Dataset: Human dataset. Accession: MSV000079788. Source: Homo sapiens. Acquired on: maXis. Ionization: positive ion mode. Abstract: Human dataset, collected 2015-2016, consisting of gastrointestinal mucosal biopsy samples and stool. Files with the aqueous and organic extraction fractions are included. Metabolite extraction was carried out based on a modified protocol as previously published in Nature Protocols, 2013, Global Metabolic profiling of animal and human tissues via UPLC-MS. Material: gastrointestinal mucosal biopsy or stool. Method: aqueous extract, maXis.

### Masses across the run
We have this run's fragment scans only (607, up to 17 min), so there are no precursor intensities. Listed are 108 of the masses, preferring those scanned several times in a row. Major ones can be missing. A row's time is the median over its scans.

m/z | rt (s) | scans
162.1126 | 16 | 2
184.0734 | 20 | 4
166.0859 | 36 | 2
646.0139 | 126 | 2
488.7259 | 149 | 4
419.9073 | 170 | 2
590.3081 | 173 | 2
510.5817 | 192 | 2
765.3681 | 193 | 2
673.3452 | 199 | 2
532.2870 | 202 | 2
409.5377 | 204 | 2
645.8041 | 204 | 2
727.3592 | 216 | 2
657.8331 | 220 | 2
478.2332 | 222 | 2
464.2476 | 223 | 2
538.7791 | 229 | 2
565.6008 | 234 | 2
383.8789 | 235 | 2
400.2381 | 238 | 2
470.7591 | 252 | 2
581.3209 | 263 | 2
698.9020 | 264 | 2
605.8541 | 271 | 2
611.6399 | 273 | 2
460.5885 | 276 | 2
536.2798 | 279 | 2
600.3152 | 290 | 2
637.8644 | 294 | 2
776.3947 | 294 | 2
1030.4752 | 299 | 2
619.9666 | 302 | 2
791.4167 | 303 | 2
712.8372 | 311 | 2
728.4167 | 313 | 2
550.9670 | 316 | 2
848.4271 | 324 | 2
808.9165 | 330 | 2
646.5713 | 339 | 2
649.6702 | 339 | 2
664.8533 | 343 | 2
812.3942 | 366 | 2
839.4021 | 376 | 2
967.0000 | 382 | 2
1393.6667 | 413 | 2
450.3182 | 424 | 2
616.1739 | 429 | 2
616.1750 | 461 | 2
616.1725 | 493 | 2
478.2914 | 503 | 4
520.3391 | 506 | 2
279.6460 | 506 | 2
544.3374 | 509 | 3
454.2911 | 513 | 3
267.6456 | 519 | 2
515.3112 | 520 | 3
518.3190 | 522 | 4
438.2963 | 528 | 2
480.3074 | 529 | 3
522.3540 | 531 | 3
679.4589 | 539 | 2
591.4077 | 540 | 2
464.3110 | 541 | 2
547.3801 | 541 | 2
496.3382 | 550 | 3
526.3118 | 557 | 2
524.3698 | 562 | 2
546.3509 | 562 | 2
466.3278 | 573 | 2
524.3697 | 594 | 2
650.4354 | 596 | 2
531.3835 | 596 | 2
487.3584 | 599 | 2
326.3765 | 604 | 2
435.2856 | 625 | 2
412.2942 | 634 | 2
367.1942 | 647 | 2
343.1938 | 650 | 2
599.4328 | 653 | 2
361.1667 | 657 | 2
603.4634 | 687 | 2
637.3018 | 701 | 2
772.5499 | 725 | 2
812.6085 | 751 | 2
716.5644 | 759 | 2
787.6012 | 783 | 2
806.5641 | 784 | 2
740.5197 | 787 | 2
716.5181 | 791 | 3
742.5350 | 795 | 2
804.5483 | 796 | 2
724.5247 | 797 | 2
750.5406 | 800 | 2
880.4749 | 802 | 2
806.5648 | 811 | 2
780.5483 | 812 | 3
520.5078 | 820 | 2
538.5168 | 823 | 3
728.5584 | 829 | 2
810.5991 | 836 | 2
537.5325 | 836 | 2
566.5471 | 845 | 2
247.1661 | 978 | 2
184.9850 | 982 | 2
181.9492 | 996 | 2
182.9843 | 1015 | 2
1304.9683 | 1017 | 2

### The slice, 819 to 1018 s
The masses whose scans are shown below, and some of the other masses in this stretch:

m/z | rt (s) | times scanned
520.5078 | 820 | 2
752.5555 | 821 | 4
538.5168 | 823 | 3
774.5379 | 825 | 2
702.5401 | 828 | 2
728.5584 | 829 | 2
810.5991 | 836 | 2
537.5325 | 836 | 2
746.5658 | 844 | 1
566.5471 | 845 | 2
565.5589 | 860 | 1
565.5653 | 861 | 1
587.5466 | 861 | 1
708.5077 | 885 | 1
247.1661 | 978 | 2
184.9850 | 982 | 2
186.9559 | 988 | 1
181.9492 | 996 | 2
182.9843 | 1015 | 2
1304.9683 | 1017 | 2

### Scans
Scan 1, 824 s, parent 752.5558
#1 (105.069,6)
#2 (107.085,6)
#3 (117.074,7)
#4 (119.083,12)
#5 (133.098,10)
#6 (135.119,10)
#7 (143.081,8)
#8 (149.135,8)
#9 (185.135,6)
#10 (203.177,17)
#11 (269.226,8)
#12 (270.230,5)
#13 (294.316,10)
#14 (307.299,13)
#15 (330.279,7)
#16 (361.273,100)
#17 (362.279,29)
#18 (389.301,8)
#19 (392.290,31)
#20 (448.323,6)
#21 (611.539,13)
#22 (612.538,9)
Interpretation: Likely formula C43H78NO7P ([M+H]+, ion C43H79NO7P+). Estimated probability 0.91. Likely class: Glycerophospholipids.
Peak assignments:
611.539 C41H71O3+
392.290 C20H43NO4P+
389.301 C25H41O3+
361.273 C23H37O3+
330.279 C22H36NO+
307.299 C21H39O+
294.316 C20H40N+
269.226 C20H29+
203.177 C15H23+
107.085 C8H11+
105.069 C8H9+

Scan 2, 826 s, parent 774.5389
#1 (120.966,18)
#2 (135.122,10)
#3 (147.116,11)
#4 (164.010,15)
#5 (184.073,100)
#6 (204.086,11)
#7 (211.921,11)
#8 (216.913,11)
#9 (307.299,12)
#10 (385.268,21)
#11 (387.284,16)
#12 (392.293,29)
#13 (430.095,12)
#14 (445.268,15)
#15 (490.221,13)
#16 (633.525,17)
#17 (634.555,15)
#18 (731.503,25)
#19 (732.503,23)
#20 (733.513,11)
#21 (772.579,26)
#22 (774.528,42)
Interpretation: Comes out with scan 1, and the two masses fit one molecule, C43H78NO7P, as [M+H]+ there and [M+Na]+ here. From this scan alone: Best ion formula, uncertain: C45H77NO7P+. A better scan would help confirm this. Estimated probability 0.74.
Peak assignments:
733.513 C43H74O7P+
731.503 C43H72O7P+
634.555 C43H72NO2+
633.525 C43H69O3+
445.268 C23H42O6P+
385.268 C18H42O6P+
307.299 C21H39O+
184.073 C5H15NO4P+
164.010 C4H7NO4P+
147.116 C11H15+

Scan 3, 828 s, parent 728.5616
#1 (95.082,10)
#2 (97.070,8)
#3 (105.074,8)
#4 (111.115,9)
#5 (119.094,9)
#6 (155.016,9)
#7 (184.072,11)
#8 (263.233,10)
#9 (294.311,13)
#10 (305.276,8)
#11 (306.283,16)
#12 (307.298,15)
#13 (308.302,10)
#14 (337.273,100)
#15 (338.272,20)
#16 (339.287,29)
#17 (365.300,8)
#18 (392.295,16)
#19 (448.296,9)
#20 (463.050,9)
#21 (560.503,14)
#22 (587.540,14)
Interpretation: Best ion formula, uncertain: C41H79NO7P+. Estimated probability 0.80. Likely class: Glycerophospholipids.
Peak assignments:
587.540 C39H71O3+
560.503 C36H66NO3+
392.295 C27H38NO+
339.287 C21H39O3+
337.273 C21H37O3+
307.298 C21H39O+
184.072 C5H15NO4P+
111.115 C8H15+

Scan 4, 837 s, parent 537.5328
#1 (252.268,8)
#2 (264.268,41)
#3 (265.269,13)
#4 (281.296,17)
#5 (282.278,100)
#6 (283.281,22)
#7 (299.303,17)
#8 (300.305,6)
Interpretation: Best ion formula, uncertain: C34H69N2O2+. Estimated probability 0.63.
Ranked candidates for C34H68N2O2 [M+H]+:
N-[2-(hexadecanoylamino)ethyl]hexadecanamide, CCCCCCCCCCCCCCCC(=O)NCCNC(=O)CCCCCCCCCCCCCCC (33%)
N-(2-aminoethyl)-N-hexadecanoylhexadecanamide, CCCCCCCCCCCCCCCC(=O)N(CCN)C(=O)CCCCCCCCCCCCCCC (4%)
other (63%)
Peak assignments:
299.303 C18H39N2O+
282.278 C18H36NO+
281.296 C18H37N2+
264.268 C18H34N+
252.268 C17H34N+

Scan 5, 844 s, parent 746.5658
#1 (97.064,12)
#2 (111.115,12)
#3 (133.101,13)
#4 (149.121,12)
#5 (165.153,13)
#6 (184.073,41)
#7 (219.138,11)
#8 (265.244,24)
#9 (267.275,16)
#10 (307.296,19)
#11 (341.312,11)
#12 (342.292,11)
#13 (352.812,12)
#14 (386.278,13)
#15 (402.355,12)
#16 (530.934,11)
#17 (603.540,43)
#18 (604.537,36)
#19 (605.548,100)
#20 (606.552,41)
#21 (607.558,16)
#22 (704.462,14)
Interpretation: Best ion formula, uncertain: C41H81NO8P+. Estimated probability 0.84. Likely class: Glycerophospholipids.
Peak assignments:
605.548 C39H73O4+
604.537 C35H75NO4P+
402.355 C23H48NO4+
386.278 C21H41NO3P+
219.138 C14H19O2+
184.073 C5H15NO4P+
133.101 C10H13+
111.115 C8H15+
97.064 C6H9O+

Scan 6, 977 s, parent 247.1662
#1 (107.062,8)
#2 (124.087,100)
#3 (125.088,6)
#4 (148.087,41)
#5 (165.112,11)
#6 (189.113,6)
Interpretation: Best ion formula, uncertain: C12H19N6+. Estimated probability 0.74.
Peak assignments:
189.113 C10H13N4+
165.112 C8H13N4+
148.087 C8H10N3+
124.087 C6H10N3+

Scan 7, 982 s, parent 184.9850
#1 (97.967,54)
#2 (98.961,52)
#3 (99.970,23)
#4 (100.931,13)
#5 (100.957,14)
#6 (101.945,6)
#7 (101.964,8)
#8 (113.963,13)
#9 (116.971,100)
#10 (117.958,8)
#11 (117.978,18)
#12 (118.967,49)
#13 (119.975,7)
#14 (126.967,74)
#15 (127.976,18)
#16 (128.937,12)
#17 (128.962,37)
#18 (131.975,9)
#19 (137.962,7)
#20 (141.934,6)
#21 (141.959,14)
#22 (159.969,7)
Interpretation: Reads as inorganic or metal-containing ion. Estimated probability 0.80.

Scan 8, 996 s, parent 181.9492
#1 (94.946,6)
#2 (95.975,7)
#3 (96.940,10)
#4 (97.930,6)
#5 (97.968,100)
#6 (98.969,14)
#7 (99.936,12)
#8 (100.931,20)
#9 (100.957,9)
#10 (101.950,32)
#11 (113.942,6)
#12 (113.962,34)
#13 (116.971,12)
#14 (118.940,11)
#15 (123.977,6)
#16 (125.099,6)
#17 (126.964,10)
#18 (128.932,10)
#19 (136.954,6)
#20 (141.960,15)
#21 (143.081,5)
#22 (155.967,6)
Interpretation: Reads as inorganic or metal-containing ion. Estimated probability 0.80.

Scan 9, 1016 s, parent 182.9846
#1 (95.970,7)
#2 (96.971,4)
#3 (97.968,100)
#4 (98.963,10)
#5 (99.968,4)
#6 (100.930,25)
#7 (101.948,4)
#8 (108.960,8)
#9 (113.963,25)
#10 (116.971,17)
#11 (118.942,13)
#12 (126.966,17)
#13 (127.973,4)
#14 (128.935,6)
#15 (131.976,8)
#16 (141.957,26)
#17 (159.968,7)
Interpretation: Reads as inorganic or metal-containing ion. Estimated probability 0.80.

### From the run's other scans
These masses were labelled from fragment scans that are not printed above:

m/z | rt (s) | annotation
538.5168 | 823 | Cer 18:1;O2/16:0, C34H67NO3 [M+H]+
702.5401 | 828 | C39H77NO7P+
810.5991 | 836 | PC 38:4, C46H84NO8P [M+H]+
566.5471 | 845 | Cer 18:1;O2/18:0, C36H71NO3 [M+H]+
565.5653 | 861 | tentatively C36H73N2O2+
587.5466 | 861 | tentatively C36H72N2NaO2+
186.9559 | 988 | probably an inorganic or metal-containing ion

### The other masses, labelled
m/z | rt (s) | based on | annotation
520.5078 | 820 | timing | probably [M+H-H2O]+ of the molecule that gives 538.5168 (Cer 18:1;O2/16:0)
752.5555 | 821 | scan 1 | probably C43H78NO7P [M+H]+
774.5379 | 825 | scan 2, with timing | tentatively C45H77NO7P+, though it may just be [M+Na]+ of the molecule that gives 752.5555 (C43H78NO7P)
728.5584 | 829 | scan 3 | tentatively C41H79NO7P+
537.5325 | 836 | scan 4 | tentatively C34H69N2O2+
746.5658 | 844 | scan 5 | tentatively C41H81NO8P+
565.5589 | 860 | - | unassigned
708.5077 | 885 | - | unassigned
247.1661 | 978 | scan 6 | tentatively C12H19N6+
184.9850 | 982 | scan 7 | probably an inorganic or metal-containing ion
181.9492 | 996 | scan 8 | probably an inorganic or metal-containing ion
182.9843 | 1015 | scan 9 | probably an inorganic or metal-containing ion
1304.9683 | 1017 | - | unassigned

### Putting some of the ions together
- At 823 s, 2 masses probably come from one molecule, Cer 18:1;O2/16:0 (C34H67NO3): 538.5168 [M+H]+ and 520.5078 [M+H-H2O]+.